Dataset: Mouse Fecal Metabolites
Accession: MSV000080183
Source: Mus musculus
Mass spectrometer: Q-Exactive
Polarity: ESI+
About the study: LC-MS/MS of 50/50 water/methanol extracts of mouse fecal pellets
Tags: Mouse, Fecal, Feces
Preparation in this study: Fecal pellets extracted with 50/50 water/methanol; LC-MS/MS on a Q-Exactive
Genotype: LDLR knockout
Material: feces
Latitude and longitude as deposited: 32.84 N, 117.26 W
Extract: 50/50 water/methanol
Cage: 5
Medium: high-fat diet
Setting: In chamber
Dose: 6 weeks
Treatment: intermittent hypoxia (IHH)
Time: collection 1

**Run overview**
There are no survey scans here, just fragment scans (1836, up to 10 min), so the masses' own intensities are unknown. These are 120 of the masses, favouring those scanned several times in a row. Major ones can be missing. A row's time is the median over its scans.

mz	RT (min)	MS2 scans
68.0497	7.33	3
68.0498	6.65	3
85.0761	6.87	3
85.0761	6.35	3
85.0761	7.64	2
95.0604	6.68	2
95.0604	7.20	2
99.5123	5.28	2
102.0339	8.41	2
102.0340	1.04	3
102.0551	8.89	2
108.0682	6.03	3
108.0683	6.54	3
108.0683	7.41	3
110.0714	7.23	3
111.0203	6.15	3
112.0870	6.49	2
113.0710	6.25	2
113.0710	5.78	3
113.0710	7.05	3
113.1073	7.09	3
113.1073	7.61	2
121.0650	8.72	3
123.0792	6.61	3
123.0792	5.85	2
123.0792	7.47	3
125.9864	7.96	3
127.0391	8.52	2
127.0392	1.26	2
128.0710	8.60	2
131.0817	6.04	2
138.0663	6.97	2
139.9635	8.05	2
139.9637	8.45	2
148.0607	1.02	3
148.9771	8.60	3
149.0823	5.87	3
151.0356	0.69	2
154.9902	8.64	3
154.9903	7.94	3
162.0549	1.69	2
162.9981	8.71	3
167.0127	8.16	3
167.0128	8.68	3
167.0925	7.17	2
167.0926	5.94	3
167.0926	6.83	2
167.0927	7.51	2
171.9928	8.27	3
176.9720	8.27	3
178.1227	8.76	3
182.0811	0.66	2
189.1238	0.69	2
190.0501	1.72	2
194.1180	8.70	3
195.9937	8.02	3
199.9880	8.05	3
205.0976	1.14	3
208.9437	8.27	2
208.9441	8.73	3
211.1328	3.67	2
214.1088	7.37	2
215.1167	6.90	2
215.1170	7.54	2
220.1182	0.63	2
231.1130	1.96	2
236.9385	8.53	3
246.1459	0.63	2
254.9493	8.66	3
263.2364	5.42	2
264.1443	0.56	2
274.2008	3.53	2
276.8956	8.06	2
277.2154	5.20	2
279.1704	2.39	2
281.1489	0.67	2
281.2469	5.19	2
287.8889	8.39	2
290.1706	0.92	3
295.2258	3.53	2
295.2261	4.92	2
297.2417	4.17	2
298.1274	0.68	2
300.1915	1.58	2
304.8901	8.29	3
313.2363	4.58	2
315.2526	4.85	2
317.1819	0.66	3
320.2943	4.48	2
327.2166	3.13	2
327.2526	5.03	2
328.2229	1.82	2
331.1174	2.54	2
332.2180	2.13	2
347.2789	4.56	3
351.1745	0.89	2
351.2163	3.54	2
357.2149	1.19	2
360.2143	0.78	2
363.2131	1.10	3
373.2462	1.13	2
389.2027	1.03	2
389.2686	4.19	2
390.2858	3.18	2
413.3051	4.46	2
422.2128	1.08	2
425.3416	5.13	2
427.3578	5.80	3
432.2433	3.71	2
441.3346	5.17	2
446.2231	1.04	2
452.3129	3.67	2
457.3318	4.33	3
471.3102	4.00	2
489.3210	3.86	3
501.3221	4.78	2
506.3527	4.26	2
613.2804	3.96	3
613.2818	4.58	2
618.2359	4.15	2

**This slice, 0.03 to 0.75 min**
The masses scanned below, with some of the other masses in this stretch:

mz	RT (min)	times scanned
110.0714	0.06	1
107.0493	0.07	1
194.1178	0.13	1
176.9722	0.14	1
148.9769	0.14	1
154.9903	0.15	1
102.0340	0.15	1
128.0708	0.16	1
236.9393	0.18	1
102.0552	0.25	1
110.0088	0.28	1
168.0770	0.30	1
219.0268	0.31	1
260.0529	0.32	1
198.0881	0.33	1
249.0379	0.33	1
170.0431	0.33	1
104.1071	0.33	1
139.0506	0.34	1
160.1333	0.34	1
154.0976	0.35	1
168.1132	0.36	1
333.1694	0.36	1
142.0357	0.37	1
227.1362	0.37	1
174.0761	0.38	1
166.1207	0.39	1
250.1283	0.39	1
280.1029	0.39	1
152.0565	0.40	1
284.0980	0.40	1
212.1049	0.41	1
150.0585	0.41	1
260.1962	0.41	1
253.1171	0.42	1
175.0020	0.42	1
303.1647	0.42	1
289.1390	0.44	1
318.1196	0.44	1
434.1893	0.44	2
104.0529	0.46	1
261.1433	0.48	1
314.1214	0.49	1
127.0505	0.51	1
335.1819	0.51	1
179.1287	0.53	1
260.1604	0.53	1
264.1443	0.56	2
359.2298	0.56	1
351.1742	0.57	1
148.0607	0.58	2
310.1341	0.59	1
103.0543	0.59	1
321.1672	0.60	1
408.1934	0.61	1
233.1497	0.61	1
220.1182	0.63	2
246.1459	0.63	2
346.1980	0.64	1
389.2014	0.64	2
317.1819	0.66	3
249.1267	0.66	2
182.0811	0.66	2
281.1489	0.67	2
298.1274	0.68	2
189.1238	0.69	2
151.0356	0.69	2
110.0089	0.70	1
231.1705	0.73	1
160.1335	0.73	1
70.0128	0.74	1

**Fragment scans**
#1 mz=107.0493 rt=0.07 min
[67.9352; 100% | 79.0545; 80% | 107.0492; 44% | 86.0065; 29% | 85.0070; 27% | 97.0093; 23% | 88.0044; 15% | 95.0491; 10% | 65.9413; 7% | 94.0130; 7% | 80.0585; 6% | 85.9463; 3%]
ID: Composition C7H7O+; not identified further. Much of the strong signal is not assigned to this ion.

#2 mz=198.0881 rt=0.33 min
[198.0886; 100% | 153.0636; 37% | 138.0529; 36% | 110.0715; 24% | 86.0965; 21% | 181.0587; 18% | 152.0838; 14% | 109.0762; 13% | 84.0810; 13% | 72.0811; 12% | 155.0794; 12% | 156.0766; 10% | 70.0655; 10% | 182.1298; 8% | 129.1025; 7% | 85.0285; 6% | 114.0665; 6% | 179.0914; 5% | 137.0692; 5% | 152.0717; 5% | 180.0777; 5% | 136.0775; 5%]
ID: Best ion formula, uncertain: C8H12N3O3+.

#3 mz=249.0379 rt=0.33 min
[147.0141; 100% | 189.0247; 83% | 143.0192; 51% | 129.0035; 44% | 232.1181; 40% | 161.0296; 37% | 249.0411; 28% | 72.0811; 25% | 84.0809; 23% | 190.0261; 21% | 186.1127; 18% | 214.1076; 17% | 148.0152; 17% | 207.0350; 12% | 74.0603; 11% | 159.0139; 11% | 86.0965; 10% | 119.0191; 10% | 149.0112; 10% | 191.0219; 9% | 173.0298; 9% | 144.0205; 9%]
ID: Ranked ion formulas (unconfirmed): C6H10N4O5P+ 0.15. Fragments with one fitting formula: 74.0603 C3H8NO+, 72.0811 C4H10N+.

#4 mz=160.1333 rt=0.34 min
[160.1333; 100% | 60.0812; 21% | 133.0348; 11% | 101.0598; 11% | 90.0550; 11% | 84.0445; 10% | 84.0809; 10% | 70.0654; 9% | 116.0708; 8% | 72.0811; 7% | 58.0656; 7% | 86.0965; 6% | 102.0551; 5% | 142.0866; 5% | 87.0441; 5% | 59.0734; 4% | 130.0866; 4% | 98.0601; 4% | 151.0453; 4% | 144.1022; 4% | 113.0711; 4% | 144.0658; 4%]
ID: Best ion formula, uncertain: C8H18NO2+. Estimated probability 0.89.

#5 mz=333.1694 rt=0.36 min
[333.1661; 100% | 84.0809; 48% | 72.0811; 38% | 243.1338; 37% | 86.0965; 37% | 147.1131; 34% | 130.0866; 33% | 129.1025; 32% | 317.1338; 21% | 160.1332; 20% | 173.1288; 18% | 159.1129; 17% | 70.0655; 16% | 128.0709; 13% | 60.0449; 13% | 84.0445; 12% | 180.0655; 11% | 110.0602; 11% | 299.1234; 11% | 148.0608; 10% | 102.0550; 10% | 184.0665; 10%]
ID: Fragments with one fitting formula: 86.0965 C5H12N+, 84.0809 C5H10N+, 72.0811 C4H10N+, 70.0655 C4H8N+, 60.0449 C2H6NO+.

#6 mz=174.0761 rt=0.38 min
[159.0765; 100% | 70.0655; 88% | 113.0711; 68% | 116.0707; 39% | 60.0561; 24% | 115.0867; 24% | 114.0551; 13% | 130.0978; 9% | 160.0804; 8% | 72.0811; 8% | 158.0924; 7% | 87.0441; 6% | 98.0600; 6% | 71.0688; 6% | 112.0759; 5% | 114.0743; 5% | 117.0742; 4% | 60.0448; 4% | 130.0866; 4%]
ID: Best ion formula, uncertain: C7H12NO4+. Much of the strong signal is not assigned to this ion.

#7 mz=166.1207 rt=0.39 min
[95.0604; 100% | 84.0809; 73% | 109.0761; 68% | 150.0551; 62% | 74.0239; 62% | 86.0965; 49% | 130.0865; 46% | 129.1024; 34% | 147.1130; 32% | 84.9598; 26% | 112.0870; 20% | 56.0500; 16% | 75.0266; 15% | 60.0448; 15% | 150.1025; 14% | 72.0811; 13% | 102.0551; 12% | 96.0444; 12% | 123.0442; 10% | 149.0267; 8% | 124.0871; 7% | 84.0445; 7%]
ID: Fragments with one fitting formula: 109.0761 C6H9N2+, 95.0604 C5H7N2+, 86.0965 C5H12N+, 84.0809 C5H10N+, 56.0500 C3H6N+.

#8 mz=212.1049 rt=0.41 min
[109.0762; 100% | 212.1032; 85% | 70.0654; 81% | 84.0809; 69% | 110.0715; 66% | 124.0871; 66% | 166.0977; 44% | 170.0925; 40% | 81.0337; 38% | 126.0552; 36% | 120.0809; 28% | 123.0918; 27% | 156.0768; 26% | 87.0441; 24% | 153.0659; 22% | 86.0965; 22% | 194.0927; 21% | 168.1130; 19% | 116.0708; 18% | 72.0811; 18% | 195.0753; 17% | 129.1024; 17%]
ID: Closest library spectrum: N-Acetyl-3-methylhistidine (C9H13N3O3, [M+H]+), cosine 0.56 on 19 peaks; too weak to name it. Fragments with one fitting formula: 123.0918 C7H11N2+, 120.0809 C8H10N+, 109.0762 C6H9N2+, 84.0809 C5H10N+, 70.0654 C4H8N+.

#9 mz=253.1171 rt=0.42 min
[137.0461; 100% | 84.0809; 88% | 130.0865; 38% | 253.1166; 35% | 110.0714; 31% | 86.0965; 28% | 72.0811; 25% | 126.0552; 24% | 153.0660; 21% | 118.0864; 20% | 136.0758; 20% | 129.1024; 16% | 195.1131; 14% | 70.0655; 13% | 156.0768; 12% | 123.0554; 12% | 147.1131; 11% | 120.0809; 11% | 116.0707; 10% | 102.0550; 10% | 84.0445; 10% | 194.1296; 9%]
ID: Fragments: 153.0660 C7H9N2O2+, 130.0865 C6H12NO2+, 126.0552 C6H8NO2+, 86.0965 C5H12N+, 84.0809 C5H10N+, 72.0811 C4H10N+. Best ion formula, uncertain: C12H17N2O4+. Estimated probability 0.56.

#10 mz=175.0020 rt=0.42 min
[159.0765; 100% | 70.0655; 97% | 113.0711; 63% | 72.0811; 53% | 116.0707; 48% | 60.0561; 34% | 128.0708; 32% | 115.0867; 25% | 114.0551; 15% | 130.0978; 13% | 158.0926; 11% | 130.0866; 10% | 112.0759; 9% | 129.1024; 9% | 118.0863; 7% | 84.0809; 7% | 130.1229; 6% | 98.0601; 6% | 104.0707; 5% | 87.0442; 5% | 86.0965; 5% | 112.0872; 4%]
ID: No confident match or formula.

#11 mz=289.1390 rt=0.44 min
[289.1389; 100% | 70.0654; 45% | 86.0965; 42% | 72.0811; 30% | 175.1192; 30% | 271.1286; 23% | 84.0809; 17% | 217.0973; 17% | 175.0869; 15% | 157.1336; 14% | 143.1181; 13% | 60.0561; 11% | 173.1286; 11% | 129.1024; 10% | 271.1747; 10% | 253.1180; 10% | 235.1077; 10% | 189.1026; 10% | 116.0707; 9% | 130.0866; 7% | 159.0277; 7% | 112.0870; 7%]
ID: C12H21N2O6+; most likely C12H20N2O6 as [M+H]+. No structure assigned. Estimated probability 0.91. Likely class: Diazines. A better scan would help confirm this.
Possible structures for C12H20N2O6 [M+H]+ (probability): 4-[6-(2,3,4-trihydroxybutyl)pyrazin-2-yl]butane-1,2,3-triol, OCC(O)C(O)Cc1cncc(CC(O)C(O)CO)n1 (8%); 4-[5-(2,3,4-trihydroxybutyl)pyrazin-2-yl]butane-1,2,3-triol, OCC(O)C(O)Cc1cnc(CC(O)C(O)CO)cn1 (in silico) (7%); 1-[5-(3,4-dihydroxybutyl)pyrazin-2-yl]butane-1,2,3,4-tetrol, OCC(O)CCc1cnc(C(O)C(O)C(O)CO)cn1 (4%); something else (81%)

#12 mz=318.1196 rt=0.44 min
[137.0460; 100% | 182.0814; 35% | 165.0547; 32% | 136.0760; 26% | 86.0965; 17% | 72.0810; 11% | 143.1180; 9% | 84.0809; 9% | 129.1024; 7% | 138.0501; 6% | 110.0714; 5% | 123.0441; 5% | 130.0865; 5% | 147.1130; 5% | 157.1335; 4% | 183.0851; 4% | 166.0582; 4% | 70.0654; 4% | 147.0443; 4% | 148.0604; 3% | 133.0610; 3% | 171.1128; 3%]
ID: Fragments with one fitting formula: 86.0965 C5H12N+, 84.0809 C5H10N+, 72.0810 C4H10N+.

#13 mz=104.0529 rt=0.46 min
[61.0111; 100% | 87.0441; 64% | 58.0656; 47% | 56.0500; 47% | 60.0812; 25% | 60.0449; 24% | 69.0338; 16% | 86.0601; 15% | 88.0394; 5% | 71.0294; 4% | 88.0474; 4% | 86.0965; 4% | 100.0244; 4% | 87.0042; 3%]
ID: Best ion formula, uncertain: C4H10NS+. Possibly formed in the source. Estimated probability 0.87.

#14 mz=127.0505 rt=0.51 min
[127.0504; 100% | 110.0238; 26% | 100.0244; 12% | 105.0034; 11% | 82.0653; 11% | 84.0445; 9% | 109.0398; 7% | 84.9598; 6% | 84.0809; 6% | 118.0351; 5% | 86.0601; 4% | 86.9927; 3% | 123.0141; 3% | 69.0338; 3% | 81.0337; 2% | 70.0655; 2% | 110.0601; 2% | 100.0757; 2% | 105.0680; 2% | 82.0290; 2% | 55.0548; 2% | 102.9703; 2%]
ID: Assigned product ions: 110.0238 C5H4NO2+, 109.0398 C5H5N2O+, 84.0445 C4H6NO+. [M+H]+ of C5H6N2O2; best candidate, uncertain: Thymine, Cc1cnc(O)nc1O.

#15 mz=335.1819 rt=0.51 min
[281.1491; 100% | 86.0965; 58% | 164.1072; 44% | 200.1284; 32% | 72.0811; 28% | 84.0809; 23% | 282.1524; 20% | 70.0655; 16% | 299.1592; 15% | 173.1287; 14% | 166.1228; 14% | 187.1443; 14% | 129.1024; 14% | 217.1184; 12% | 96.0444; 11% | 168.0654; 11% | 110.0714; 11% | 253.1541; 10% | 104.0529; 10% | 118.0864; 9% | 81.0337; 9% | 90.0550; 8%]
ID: Ranked ion formulas (unconfirmed): C14H27N2O7+ 0.56. Top candidate: [M+H]+ of C14H26N2O7. Neutral losses: 2 H2O to 299.1592, 3 H2O to 281.1491, C6H10O5 to 173.1287. Fragments with one fitting formula: 118.0864 C5H12NO2+, 86.0965 C5H12N+, 84.0809 C5H10N+, 72.0811 C4H10N+, 70.0655 C4H8N+.

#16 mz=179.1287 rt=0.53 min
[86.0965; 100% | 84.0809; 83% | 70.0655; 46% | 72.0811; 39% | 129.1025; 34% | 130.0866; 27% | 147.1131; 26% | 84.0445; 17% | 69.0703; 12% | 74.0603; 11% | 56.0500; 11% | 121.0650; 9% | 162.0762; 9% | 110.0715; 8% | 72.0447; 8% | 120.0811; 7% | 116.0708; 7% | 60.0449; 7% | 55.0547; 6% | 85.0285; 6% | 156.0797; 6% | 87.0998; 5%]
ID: Best ion formula, uncertain: C9H15N4+. The call may need more than this one scan. Estimated probability 0.63.

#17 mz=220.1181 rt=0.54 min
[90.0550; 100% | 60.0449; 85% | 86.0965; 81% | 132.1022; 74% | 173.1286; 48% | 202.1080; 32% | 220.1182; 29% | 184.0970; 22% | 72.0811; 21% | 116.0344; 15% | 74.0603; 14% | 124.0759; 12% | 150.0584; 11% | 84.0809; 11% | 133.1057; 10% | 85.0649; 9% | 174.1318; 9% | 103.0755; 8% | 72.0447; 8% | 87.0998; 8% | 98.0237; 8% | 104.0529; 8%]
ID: Fragments: 90.0550 C3H8NO2+, 60.0449 C2H6NO+. [M+H]+ of C9H17NO5; best candidate, uncertain: pantothenic acid, CC(C)(CO)C(O)C(=O)NCCC(=O)O. Estimated probability 0.58.
Possible structures for C9H17NO5 [M+H]+ (probability): pantothenic acid, CC(C)(CO)C(O)C(=O)NCCC(=O)O (58%); something else (42%)

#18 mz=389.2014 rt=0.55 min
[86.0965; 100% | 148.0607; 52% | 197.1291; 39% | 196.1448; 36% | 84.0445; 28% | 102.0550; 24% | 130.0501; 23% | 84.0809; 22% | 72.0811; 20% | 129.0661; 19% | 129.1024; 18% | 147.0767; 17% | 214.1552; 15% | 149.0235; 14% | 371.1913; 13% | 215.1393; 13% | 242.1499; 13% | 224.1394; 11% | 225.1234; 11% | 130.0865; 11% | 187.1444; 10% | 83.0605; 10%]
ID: [M+H]+ of C16H28N4O7; a weak lead is Gln-Leu-Glu, CC(C)CC(NC(=O)C(N)CCC(N)=O)C(=O)NC(CCC(=O)O)C(=O)O or something close to it. A better scan would help confirm this. Estimated probability 0.52.
Possible structures for C16H28N4O7 [M+H]+ (probability): Gln-Leu-Glu, CC(C)CC(NC(=O)C(N)CCC(N)=O)C(=O)NC(CCC(=O)O)C(=O)O (37%); Gln-Ile-Glu, CCC(C)C(NC(=O)C(N)CCC(N)=O)C(=O)NC(CCC(=O)O)C(=O)O (4%); something else (59%)

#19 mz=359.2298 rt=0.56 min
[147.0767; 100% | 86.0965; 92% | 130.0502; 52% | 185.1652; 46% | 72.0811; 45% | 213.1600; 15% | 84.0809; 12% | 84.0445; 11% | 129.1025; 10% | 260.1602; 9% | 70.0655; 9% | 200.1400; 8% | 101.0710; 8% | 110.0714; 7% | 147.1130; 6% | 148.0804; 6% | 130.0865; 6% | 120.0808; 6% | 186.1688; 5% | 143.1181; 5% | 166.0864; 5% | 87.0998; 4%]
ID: Assigned ions: 213.1600 C11H21N2O2+, 185.1652 C10H21N2O+, 147.0767 C5H11N2O3+, 130.0502 C5H8NO3+, 86.0965 C5H12N+, 72.0811 C4H10N+. C16H31N4O5+; most likely C16H30N4O5 as [M+H]+. No structure assigned. Estimated probability 0.97. Likely class: Polypeptides.
Possible structures for C16H30N4O5 [M+H]+ (probability): Val-Leu-Gln, CC(C)CC(NC(=O)C(N)C(C)C)C(=O)NC(CCC(N)=O)C(=O)O (21%); Val-Ile-Gln, CCC(C)C(NC(=O)C(N)C(C)C)C(=O)NC(CCC(N)=O)C(=O)O (12%); something else (67%)

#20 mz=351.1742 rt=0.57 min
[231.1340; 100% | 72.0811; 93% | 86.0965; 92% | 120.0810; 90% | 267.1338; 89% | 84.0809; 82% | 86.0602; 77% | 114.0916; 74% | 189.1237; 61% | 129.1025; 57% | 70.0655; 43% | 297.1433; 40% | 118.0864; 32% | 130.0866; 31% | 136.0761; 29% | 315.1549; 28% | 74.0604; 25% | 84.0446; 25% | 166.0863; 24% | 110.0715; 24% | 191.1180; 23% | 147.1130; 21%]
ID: C14H27N2O8+; most likely C14H26N2O8 as [M+H]+. No structure assigned. A better scan would help confirm this. Estimated probability 0.85.

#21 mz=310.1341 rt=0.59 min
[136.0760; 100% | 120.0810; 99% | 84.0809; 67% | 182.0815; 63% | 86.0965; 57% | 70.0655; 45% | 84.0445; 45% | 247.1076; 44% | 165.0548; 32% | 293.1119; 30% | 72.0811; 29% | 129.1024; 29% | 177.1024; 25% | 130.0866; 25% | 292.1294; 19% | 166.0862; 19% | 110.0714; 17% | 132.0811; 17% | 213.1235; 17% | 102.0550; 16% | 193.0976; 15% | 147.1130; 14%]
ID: Best ion formula, uncertain: C12H21N3NaO5+. The call may need more than this one scan. Estimated probability 0.53.

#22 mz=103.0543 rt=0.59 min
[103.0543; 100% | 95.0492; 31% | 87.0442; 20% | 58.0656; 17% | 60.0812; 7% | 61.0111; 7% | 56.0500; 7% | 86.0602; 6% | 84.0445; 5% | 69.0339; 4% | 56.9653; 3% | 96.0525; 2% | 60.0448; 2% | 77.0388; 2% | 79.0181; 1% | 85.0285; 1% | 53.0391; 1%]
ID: Composition C8H7+; not identified further. A better scan would help confirm this.

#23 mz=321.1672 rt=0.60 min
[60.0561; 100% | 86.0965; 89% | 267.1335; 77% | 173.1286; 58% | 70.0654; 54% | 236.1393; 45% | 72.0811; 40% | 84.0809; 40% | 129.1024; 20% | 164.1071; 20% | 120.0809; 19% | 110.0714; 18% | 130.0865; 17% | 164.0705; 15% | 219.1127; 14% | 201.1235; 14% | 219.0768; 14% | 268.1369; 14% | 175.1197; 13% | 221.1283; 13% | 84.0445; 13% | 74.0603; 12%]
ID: Fragments with one fitting formula: 120.0809 C8H10N+, 86.0965 C5H12N+, 84.0809 C5H10N+, 72.0811 C4H10N+, 70.0654 C4H8N+.

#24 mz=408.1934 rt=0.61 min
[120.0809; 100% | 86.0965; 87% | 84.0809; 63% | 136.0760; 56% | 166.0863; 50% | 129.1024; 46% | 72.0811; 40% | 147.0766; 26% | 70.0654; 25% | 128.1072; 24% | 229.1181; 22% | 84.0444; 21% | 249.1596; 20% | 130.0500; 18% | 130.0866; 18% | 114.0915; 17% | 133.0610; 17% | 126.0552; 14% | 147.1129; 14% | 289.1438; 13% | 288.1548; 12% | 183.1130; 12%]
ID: Fragments with one fitting formula: 120.0809 C8H10N+, 86.0965 C5H12N+, 84.0809 C5H10N+, 72.0811 C4H10N+, 70.0654 C4H8N+.

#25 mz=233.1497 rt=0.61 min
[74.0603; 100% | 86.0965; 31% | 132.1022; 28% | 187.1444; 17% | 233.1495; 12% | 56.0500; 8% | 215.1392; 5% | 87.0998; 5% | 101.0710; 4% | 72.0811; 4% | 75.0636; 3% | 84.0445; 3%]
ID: C10H21N2O4+; most likely C10H20N2O4 as [M+H]+. No structure assigned. Estimated probability 0.98. Likely class: Carboxylic acids and derivatives.

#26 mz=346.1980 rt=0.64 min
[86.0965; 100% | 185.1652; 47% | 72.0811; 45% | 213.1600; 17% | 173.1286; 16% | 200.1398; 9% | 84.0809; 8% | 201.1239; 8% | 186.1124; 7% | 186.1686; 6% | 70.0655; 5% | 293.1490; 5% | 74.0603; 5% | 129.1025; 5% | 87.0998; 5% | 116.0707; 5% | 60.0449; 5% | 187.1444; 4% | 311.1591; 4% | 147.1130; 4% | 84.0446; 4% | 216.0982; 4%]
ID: Assigned ions: 185.1652 C10H21N2O+, 86.0965 C5H12N+. C15H28N3O6+; most likely C15H27N3O6 as [M+H]+. No structure assigned. Estimated probability 0.97. Likely class: Polypeptides.
Possible structures for C15H27N3O6 [M+H]+ (probability): Val-Leu-Asp, CC(C)CC(NC(=O)C(N)C(C)C)C(=O)NC(CC(=O)O)C(=O)O (11%); Val-Ile-Asp, CCC(C)C(NC(=O)C(N)C(C)C)C(=O)NC(CC(=O)O)C(=O)O (5%); Leu-Val-Asp, CC(C)CC(N)C(=O)NC(C(=O)NC(CC(=O)O)C(=O)O)C(C)C (3%); something else (81%)

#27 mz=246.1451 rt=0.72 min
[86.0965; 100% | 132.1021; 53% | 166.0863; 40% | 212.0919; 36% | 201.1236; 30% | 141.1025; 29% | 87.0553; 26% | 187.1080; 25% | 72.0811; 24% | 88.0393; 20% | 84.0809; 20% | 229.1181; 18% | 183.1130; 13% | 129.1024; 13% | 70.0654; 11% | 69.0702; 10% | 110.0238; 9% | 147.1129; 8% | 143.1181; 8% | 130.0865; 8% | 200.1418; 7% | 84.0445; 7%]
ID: C10H20N3O4+; most likely C10H19N3O4 as [M+H]+. No structure assigned. Estimated probability 0.98. Likely class: Carboxylic acids and derivatives.
Possible structures for C10H19N3O4 [M+H]+ (probability): Asn-Leu, CC(C)CC(NC(=O)C(N)CC(N)=O)C(=O)O (12%); Asparaginyl-Isoleucine, CCC(C)C(NC(=O)C(N)CC(N)=O)C(=O)O (4%); something else (84%)

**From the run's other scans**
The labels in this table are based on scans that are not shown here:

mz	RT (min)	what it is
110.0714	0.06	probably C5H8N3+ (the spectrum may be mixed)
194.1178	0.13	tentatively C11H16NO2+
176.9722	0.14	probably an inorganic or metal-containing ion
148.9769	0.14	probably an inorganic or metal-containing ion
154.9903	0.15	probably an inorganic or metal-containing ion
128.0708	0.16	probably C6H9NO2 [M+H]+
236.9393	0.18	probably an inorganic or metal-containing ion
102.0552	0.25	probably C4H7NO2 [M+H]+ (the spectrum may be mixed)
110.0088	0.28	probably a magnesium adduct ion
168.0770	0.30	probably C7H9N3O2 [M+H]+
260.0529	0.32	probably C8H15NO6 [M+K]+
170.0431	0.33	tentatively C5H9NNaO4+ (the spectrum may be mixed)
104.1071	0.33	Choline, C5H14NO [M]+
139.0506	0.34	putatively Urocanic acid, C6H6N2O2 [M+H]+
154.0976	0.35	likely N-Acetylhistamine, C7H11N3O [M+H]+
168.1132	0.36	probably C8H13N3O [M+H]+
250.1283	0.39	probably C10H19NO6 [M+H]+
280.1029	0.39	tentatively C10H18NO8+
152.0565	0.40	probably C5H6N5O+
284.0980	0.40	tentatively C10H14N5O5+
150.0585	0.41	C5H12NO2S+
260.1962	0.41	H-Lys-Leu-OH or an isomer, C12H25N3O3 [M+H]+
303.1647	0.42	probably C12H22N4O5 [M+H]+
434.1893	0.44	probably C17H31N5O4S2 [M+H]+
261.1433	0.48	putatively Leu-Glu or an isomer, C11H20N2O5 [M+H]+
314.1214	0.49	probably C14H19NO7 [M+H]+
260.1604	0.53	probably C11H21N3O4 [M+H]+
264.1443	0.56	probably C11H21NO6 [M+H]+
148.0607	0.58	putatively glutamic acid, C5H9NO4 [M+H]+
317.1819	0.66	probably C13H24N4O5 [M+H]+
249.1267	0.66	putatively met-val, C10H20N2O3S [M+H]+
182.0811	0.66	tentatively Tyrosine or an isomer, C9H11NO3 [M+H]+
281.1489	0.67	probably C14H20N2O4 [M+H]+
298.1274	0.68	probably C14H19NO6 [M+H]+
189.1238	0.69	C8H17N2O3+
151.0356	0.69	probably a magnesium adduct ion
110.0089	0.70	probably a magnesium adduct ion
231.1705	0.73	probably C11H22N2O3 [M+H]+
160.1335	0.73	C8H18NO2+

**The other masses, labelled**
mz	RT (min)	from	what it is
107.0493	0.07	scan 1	probably C7H7O+ (the spectrum may be mixed)
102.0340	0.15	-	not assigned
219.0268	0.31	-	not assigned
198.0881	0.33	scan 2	tentatively C8H12N3O3+
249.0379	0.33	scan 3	not assigned
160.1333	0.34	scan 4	tentatively C8H18NO2+
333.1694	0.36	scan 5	not assigned
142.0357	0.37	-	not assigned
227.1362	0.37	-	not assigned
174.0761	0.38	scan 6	tentatively C7H12NO4+ (the spectrum may be mixed)
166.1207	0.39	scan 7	not assigned
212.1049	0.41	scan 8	not assigned
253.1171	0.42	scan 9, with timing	probably [M+H-2H2O]+ of the molecule that gives 289.1390 (C12H20N2O6)
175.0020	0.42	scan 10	not assigned
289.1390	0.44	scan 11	probably C12H20N2O6 [M+H]+
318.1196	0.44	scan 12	not assigned
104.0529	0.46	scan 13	tentatively C4H10NS+
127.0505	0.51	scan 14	tentatively Thymine, C5H6N2O2 [M+H]+
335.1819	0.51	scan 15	not assigned
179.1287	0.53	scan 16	tentatively C9H15N4+
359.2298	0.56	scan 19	probably C16H30N4O5 [M+H]+
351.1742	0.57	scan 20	probably C14H26N2O8 [M+H]+
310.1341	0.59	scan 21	tentatively C12H21N3NaO5+
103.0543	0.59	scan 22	probably C8H7+
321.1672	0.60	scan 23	not assigned
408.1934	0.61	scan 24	not assigned
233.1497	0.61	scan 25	probably C10H20N2O4 [M+H]+
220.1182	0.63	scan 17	tentatively pantothenic acid, C9H17NO5 [M+H]+
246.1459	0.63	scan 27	probably C10H19N3O4 [M+H]+
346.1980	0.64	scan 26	probably C15H27N3O6 [M+H]+
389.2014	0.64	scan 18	tentatively Gln-Leu-Glu or an isomer, C16H28N4O7 [M+H]+
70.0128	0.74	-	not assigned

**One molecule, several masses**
- At 0.44 min, 2 masses probably come from one molecule, C12H20N2O6: 289.1390 [M+H]+ and 253.1171 [M+H-2H2O]+.